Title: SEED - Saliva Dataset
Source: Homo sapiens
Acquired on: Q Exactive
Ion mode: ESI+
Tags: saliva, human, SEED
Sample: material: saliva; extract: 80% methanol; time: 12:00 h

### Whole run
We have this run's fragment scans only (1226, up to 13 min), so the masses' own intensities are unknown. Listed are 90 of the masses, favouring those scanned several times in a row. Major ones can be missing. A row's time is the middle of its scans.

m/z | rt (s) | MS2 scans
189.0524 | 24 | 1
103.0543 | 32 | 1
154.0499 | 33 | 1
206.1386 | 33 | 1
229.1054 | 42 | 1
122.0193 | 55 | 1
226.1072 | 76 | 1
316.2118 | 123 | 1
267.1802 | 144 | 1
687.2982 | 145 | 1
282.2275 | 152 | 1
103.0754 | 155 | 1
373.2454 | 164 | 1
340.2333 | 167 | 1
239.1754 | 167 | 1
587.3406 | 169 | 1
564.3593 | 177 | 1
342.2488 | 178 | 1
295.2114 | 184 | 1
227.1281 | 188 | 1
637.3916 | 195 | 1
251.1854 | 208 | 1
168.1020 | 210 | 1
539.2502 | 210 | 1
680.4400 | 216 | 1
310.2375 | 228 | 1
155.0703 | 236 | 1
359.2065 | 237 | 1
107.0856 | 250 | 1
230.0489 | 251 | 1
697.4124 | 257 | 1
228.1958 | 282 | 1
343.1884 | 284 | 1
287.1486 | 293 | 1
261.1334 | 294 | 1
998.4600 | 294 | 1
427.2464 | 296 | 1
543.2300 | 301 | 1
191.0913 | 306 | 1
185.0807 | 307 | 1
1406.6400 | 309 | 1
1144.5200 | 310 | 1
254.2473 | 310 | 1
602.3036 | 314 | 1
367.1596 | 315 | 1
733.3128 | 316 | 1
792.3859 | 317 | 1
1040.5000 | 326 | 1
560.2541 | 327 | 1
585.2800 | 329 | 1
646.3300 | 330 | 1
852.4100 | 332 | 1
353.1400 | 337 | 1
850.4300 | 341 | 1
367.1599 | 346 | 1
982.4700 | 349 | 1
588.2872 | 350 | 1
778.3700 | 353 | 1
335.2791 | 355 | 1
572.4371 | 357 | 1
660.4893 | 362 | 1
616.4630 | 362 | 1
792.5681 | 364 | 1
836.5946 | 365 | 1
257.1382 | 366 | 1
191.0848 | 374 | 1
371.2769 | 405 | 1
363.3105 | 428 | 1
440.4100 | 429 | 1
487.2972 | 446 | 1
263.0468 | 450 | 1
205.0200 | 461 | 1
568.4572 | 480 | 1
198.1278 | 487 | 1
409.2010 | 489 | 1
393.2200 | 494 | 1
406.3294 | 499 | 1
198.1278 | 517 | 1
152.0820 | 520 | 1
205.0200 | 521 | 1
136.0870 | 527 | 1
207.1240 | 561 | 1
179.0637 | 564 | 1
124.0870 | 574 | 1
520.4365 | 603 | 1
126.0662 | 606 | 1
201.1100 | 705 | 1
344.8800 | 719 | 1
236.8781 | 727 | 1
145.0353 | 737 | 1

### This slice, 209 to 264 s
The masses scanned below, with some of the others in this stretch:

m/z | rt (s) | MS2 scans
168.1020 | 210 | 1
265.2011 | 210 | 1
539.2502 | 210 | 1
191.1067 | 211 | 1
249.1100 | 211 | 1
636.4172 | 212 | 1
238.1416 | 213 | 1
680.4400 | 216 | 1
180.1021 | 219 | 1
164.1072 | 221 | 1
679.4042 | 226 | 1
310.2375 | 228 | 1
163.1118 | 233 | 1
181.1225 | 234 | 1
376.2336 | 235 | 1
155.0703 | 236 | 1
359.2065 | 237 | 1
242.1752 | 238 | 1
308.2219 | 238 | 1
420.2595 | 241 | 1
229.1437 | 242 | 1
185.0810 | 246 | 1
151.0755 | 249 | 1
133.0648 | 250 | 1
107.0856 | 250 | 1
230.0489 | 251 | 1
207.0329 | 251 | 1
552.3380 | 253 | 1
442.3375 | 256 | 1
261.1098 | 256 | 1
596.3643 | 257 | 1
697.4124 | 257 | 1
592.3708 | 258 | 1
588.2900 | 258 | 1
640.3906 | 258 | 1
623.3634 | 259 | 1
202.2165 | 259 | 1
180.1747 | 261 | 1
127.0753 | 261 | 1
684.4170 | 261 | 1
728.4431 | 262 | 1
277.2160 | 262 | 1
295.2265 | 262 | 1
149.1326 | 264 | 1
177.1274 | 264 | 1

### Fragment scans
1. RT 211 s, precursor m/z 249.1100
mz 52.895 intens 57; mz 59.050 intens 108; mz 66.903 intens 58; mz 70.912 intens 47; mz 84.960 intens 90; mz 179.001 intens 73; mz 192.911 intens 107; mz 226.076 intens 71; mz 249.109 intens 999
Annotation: Ion formula probably C12H18NaO4+. This ion alone may not settle the call.

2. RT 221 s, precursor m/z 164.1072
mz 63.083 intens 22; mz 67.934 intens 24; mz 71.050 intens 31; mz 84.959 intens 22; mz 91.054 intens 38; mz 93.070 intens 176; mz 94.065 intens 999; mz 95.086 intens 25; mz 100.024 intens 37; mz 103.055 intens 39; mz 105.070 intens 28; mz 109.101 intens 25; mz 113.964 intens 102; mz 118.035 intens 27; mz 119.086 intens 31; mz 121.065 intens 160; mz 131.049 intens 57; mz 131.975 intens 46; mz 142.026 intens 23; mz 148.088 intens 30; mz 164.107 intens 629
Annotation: Ion C10H14NO+, likely [M+H]+ of C10H13NO; structure open. Confidence 0.97.
Peak formulas, by exact mass:
- 164.107 precursor
- 121.065 C8H9O+ loss of C2H5N
- 94.065 C6H8N+ loss of C4H6O
- 93.070 C7H9+ loss of C3H5NO

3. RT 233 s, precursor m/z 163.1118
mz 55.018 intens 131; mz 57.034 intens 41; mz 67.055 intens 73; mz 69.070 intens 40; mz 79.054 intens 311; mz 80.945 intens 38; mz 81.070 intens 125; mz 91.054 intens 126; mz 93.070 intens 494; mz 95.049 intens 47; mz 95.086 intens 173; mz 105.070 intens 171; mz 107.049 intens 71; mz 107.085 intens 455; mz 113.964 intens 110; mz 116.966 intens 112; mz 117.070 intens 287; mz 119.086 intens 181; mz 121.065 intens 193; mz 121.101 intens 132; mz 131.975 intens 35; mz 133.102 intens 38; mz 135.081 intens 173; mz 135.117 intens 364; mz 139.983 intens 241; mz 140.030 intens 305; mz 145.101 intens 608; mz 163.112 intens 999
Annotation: Ion formula C11H15O+; adduct and structure open. Confidence 1.00.
Peak formulas, by exact mass:
- 163.112 precursor
- 145.101 C11H13+ loss of H2O
- 135.117 C10H15+ loss of CO
- 135.081 C9H11O+ loss of C2H4
- 133.102 C10H13+ loss of CH2O
- 121.101 C9H13+ loss of C2H2O
- 121.065 C8H9O+ loss of C3H6
- 119.086 C9H11+ loss of C2H4O
- 117.070 C9H9+ loss of C2H6O
- 107.085 C8H11+ loss of C3H4O
- 107.049 C7H7O+ loss of C4H8
- 105.070 C8H9+ loss of C3H6O
- 95.086 C7H11+ loss of C4H4O
- 95.049 C6H7O+ loss of C5H8
- 93.070 C7H9+ loss of C4H6O
- 91.054 C7H7+ loss of C4H8O
- 81.070 C6H9+ loss of C5H6O
- 79.054 C6H7+ loss of C5H8O
- 69.070 C5H9+ loss of C6H6O
- 67.055 C5H7+ loss of C6H8O
- 57.034 C3H5O+
- 55.018 C3H3O+

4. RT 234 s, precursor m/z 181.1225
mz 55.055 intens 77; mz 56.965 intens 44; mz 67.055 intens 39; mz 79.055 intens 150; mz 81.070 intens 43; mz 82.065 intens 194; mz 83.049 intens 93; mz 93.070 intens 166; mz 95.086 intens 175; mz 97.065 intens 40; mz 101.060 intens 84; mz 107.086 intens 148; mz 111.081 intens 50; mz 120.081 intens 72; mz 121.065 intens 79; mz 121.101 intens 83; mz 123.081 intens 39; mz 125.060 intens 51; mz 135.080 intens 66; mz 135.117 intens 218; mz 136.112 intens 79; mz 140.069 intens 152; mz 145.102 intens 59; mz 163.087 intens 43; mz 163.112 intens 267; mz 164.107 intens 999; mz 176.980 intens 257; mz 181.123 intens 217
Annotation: Ion C11H17O2+, likely [M+H]+ of C11H16O2; structure open. Some main peaks are unassigned, so the spectrum may be mixed.

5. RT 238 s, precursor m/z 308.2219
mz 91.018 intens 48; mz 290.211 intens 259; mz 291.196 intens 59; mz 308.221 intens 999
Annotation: Ion C18H30NO3+, likely [M+H]+ of C18H29NO3; structure open. Confidence 0.91.
Chance of each structure for C18H29NO3 [M+H]+:
- O=C(O)CC1(CN2CC3(CCCCC3)CC2=O)CCCCC1, p=15%
- other, p=85%
Peak formulas, by exact mass:
- 308.221 precursor
- 291.196 C18H27O3+ loss of NH3
- 290.211 C18H28NO2+ loss of H2O

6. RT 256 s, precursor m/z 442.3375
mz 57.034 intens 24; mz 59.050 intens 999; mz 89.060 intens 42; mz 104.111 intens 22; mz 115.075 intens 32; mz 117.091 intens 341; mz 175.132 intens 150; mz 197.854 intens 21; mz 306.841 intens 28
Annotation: [M+NH4]+ of C21H44O8, probably PPG (7), CC(O)COC(C)COC(C)COC(C)COC(C)COC(C)COC(C)CO. Confidence 0.85.
Chance of each structure for C21H44O8 [M+NH4]+:
- PPG (7), CC(O)COC(C)COC(C)COC(C)COC(C)COC(C)COC(C)CO, p=85%
- CC(O)COCC(C)OCC(C)OCC(C)OCC(C)OCC(C)OCC(C)O, p=3%
- other, p=12%
Peak formulas, by exact mass:
- 175.132 C9H19O3+
- 117.091 C6H13O2+
- 89.060 C4H9O2+ (piece *COC(C)CO)
- 59.050 C3H7O+

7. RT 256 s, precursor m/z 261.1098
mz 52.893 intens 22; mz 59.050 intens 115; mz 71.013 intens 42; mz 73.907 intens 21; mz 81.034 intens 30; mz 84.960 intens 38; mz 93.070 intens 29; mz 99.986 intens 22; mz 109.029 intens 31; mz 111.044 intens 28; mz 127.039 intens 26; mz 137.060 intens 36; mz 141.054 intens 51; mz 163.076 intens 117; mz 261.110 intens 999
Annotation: Ion C13H18NaO4+, likely [M+Na]+ of C13H18O4; structure open. This ion alone may not settle the call. Confidence 0.92.
Peak formulas, by exact mass:
- 261.110 precursor
- 163.076 C10H11O2+ loss of C3H7NaO2
- 141.054 C7H9O3+
- 137.060 C8H9O2+
- 127.039 C6H7O3+
- 111.044 C6H7O2+
- 109.029 C6H5O2+
- 93.070 C7H9+
- 81.034 C5H5O+
- 71.013 C3H3O2+
- 59.050 C3H7O+

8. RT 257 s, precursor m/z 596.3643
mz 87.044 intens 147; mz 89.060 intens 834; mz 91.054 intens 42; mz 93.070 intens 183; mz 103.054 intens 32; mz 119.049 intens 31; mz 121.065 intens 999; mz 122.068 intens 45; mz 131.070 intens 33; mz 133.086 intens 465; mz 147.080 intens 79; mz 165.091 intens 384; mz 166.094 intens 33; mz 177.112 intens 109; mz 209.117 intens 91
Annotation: [M+NH4]+ of C28H50O12, probably OCCOCCOCCOCCOCCOCCOCCOCCOCCOCCOCCOc1ccccc1. Confidence 0.77.
Chance of each structure for C28H50O12 [M+NH4]+:
- OCCOCCOCCOCCOCCOCCOCCOCCOCCOCCOCCOc1ccccc1, p=77%
- other, p=23%
Peak formulas, by exact mass:
- 209.117 C12H17O3+ (piece *CCOCCOCCOc1ccccc1)
- 177.112 C8H17O4+ (piece *CCOCCOCCOCCO)
- 165.091 C10H13O2+ (piece *CCOCCOc1ccccc1)
- 147.080 C10H11O+
- 133.086 C6H13O3+ (piece *CCOCCOCCO)
- 121.065 C8H9O+ (piece *CCOc1ccccc1)
- 93.070 C7H9+
- 91.054 C7H7+
- 89.060 C4H9O2+ (piece *CCOCCO)
- 87.044 C4H7O2+

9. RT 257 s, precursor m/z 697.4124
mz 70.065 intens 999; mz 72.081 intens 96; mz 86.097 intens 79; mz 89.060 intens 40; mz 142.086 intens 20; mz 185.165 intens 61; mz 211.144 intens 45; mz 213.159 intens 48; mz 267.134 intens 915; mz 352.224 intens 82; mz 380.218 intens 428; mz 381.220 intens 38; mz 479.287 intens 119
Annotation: Fragments with one fitting formula: 86.097 C5H12N+, 72.081 C4H10N+, 70.065 C4H8N+.

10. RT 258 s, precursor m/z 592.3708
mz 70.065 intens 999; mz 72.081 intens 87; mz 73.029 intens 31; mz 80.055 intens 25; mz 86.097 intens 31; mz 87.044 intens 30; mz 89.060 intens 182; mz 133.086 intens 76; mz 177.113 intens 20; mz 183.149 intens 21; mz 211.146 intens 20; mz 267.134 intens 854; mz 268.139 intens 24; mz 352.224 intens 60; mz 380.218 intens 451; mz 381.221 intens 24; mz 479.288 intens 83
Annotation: Level 4: C30H49N5O7 | [M+H]+.
Peak formulas, by exact mass:
- 479.288 C24H39N4O6+
- 380.218 C19H30N3O5+
- 352.224 C18H30N3O4+
- 267.134 C13H19N2O4+
- 72.081 C4H10N+
- 70.065 C4H8N+

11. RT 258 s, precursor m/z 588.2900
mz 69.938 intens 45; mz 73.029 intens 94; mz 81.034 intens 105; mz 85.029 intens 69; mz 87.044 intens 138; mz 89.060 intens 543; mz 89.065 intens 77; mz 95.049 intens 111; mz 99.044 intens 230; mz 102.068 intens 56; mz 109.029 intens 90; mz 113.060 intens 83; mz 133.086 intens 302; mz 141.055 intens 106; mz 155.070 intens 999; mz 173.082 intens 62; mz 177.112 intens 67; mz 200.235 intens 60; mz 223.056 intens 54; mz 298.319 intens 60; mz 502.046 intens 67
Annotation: Fragments with one fitting formula: 155.070 C8H11O3+, 141.055 C7H9O3+, 133.086 C6H13O3+, 113.060 C6H9O2+, 109.029 C6H5O2+, 99.044 C5H7O2+, 95.049 C6H7O+, 89.060 C4H9O2+, 87.044 C4H7O2+, 85.029 C4H5O2+, 81.034 C5H5O+, 73.029 C3H5O2+.

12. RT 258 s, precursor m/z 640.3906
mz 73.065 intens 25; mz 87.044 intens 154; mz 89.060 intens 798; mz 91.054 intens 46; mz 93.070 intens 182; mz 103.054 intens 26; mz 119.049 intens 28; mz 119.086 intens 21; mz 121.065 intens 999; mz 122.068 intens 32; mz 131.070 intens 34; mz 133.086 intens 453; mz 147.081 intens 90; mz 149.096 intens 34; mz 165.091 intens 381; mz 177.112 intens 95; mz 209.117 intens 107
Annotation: [M+NH4]+ of C30H54O13, probably OCCOCCOCCOCCOCCOCCOCCOCCOCCOCCOCCOCCOc1ccccc1. Confidence 0.75.
Chance of each structure for C30H54O13 [M+NH4]+:
- OCCOCCOCCOCCOCCOCCOCCOCCOCCOCCOCCOCCOc1ccccc1, p=75%
- other, p=25%
Peak formulas, by exact mass:
- 209.117 C12H17O3+ (piece *CCOCCOCCOc1ccccc1)
- 177.112 C8H17O4+ (piece *CCOCCOCCOCCO)
- 165.091 C10H13O2+ (piece *CCOCCOc1ccccc1)
- 147.081 C10H11O+
- 133.086 C6H13O3+ (piece *CCOCCOCCO)
- 121.065 C8H9O+ (piece *CCOc1ccccc1)
- 93.070 C7H9+
- 91.054 C7H7+
- 89.060 C4H9O2+ (piece *CCOCCO)
- 87.044 C4H7O2+

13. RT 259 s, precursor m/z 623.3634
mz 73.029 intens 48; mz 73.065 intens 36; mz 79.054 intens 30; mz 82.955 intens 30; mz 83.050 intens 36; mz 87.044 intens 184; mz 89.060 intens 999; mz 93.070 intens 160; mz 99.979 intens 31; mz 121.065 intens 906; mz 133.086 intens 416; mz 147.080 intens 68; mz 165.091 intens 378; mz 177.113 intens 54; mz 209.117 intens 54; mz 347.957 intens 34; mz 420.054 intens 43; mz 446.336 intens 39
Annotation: Appears at about the same time as scan 12, and together they fit one molecule, C30H54O13, as [M+NH4]+ there and [M+H]+ here. [M+H]+ of C30H54O13, probably OCCOCCOCCOCCOCCOCCOCCOCCOCCOCCOCCOCCOc1ccccc1. Confidence 0.71. Likely class: Phenol ethers.
Chance of each structure for C30H54O13 [M+H]+:
- OCCOCCOCCOCCOCCOCCOCCOCCOCCOCCOCCOCCOc1ccccc1, p=71%
- other, p=29%
Peak formulas, by exact mass:
- 209.117 C12H17O3+ (piece *CCOCCOCCOc1ccccc1)
- 177.113 C8H17O4+ (piece *CCOCCOCCOCCO)
- 165.091 C10H13O2+ (piece *CCOCCOc1ccccc1)
- 147.080 C10H11O+
- 133.086 C6H13O3+ (piece *CCOCCOCCO)
- 121.065 C8H9O+ (piece *CCOc1ccccc1)
- 93.070 C7H9+
- 89.060 C4H9O2+ (piece *CCOCCO)
- 87.044 C4H7O2+
- 73.029 C3H5O2+

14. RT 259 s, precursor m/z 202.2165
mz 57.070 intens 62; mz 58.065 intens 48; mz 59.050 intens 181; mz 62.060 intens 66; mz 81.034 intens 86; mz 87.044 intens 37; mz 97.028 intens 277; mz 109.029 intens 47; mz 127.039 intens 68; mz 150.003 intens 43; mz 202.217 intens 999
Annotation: Ion C12H28NO+, likely [M+H]+ of C12H27NO; structure open.

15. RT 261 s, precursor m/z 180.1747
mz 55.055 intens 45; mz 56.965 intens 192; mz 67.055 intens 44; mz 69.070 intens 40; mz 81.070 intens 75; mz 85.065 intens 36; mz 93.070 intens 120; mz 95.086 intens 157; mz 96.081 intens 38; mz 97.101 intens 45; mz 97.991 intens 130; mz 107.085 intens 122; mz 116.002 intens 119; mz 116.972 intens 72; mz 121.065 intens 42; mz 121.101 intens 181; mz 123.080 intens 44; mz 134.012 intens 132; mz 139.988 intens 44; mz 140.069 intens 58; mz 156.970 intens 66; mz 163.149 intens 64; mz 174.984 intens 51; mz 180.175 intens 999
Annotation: Ion formula C12H22N+; adduct and structure open. A better scan would help confirm this.

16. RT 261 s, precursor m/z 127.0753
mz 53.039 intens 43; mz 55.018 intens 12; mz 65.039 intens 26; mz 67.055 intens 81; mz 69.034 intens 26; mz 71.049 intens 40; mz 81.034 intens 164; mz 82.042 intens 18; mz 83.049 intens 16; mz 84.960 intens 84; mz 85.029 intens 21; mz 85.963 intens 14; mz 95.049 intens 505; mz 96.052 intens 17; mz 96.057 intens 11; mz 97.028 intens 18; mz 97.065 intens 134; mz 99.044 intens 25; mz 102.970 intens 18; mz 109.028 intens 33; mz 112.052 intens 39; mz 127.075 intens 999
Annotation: Ion C7H11O2+, likely [M+H]+ of C7H10O2; structure open. Confidence 0.75.
Peak formulas, by exact mass:
- 127.075 precursor
- 99.044 C5H7O2+ loss of C2H4
- 97.065 C6H9O+ loss of CH2O
- 95.049 C6H7O+ loss of CH4O
- 85.029 C4H5O2+ loss of C3H6
- 81.034 C5H5O+ loss of C2H6O
- 71.049 C4H7O+ loss of C3H4O
- 69.034 C4H5O+ loss of C3H6O
- 67.055 C5H7+ loss of C2H4O2
- 65.039 C5H5+ loss of C2H6O2
- 53.039 C4H5+ loss of C3H6O2

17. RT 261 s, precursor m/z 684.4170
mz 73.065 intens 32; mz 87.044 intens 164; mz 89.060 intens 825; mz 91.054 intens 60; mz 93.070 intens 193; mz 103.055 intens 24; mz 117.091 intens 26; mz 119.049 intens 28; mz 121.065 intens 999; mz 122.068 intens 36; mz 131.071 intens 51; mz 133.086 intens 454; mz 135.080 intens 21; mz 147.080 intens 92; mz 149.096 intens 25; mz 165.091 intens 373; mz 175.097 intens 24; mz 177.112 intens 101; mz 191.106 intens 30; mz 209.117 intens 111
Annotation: Tentatively OCCOCCOCCOCCOCCOCCOCCOCCOCCOCCOCCOCCOCCOc1ccccc1 (C32H58O14, [M+NH4]+). Confidence 0.61.
Chance of each structure for C32H58O14 [M+NH4]+:
- OCCOCCOCCOCCOCCOCCOCCOCCOCCOCCOCCOCCOCCOc1ccccc1, p=61%
- other, p=39%
Peak formulas, by exact mass:
- 209.117 C12H17O3+
- 177.112 C8H17O4+
- 165.091 C10H13O2+
- 147.080 C10H11O+
- 133.086 C6H13O3+
- 131.071 C6H11O3+
- 121.065 C8H9O+
- 93.070 C7H9+
- 91.054 C7H7+
- 89.060 C4H9O2+
- 87.044 C4H7O2+

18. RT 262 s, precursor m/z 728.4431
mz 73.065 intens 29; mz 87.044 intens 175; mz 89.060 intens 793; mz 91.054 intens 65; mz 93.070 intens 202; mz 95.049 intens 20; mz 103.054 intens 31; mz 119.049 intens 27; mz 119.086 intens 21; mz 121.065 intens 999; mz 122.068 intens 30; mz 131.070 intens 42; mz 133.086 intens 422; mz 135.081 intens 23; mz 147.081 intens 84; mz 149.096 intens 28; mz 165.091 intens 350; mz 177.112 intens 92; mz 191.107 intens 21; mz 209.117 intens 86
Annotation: Tentatively OCCOCCOCCOCCOCCOCCOCCOCCOCCOCCOCCOCCOCCOCCOc1ccccc1 (C34H62O15, [M+NH4]+). Confidence 0.64. Likely class: Phenol ethers.
Chance of each structure for C34H62O15 [M+NH4]+:
- OCCOCCOCCOCCOCCOCCOCCOCCOCCOCCOCCOCCOCCOCCOc1ccccc1, p=64%
- other, p=36%
Peak formulas, by exact mass:
- 209.117 C12H17O3+
- 177.112 C8H17O4+
- 165.091 C10H13O2+
- 147.081 C10H11O+
- 133.086 C6H13O3+
- 131.070 C6H11O3+
- 121.065 C8H9O+
- 93.070 C7H9+
- 91.054 C7H7+
- 89.060 C4H9O2+
- 87.044 C4H7O2+

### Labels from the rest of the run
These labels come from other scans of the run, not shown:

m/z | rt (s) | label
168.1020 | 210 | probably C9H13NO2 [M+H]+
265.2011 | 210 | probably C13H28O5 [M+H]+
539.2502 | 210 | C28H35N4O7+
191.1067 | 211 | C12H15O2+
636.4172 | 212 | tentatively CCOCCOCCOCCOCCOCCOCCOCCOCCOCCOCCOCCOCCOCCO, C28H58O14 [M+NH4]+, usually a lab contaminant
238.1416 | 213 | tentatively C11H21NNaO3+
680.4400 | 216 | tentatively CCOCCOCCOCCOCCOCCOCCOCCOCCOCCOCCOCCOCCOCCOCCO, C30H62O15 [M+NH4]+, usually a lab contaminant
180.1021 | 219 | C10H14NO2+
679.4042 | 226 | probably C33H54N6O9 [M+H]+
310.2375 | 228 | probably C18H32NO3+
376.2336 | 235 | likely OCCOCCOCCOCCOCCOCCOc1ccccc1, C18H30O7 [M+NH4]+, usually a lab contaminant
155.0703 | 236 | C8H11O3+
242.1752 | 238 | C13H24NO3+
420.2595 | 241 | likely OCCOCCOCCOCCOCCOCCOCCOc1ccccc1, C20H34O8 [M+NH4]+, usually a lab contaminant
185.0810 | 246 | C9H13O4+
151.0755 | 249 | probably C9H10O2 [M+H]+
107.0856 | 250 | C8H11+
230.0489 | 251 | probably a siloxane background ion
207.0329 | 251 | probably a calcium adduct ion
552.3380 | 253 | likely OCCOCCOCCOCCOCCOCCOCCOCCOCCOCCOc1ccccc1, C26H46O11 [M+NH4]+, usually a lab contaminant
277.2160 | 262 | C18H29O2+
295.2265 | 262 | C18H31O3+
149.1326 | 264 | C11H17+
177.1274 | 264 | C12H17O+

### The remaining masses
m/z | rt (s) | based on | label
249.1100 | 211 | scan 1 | tentatively C12H18NaO4+
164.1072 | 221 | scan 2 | probably C10H13NO [M+H]+
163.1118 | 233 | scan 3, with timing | probably [M+H-H2O]+ of the molecule that gives 181.1225 (C11H16O2)
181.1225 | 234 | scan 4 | probably C11H16O2 [M+H]+ (the spectrum may be mixed)
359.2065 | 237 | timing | probably [M+H]+ of the molecule that gives 376.2336 (likely OCCOCCOCCOCCOCCOCCOc1ccccc1), usually a lab contaminant
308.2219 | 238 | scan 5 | probably C18H29NO3 [M+H]+
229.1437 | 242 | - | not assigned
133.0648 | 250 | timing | probably [M+H-H2O]+ of the molecule that gives 151.0755 (C9H10O2)
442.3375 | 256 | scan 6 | likely PPG (7), C21H44O8 [M+NH4]+, usually a lab contaminant
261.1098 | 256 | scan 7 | probably C13H18O4 [M+Na]+
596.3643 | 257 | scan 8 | likely OCCOCCOCCOCCOCCOCCOCCOCCOCCOCCOCCOc1ccccc1, C28H50O12 [M+NH4]+, usually a lab contaminant
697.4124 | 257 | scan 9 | not assigned
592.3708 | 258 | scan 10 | probably C30H49N5O7 [M+H]+
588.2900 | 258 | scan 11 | not assigned
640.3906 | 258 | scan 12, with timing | probably [M+NH4]+ of the molecule that gives 623.3634 (C30H54O13), usually a lab contaminant
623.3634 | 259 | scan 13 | likely OCCOCCOCCOCCOCCOCCOCCOCCOCCOCCOCCOCCOc1ccccc1, C30H54O13 [M+H]+, usually a lab contaminant
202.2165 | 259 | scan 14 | probably C12H27NO [M+H]+
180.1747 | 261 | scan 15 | probably C12H22N+
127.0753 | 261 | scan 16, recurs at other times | probably C7H10O2 [M+H]+ (perhaps background, or a peak's tail)
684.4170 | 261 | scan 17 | tentatively OCCOCCOCCOCCOCCOCCOCCOCCOCCOCCOCCOCCOCCOc1ccccc1, C32H58O14 [M+NH4]+, usually a lab contaminant
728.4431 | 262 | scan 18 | tentatively OCCOCCOCCOCCOCCOCCOCCOCCOCCOCCOCCOCCOCCOCCOc1ccccc1, C34H62O15 [M+NH4]+, usually a lab contaminant

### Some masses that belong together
- At 234 s, 2 masses probably come from one molecule, C11H16O2: 181.1225 [M+H]+ and 163.1118 [M+H-H2O]+.
- At 235 s, 2 masses probably come from one molecule, likely OCCOCCOCCOCCOCCOCCOc1ccccc1 (C18H30O7), usually a lab contaminant: 376.2336 [M+NH4]+ and 359.2065 [M+H]+.
- At 249 s, 2 masses probably come from one molecule, C9H10O2: 151.0755 [M+H]+ and 133.0648 [M+H-H2O]+.
- At 259 s, 2 masses probably come from one molecule, likely OCCOCCOCCOCCOCCOCCOCCOCCOCCOCCOCCOCCOc1ccccc1 (C30H54O13), usually a lab contaminant: 623.3634 [M+H]+ and 640.3906 [M+NH4]+.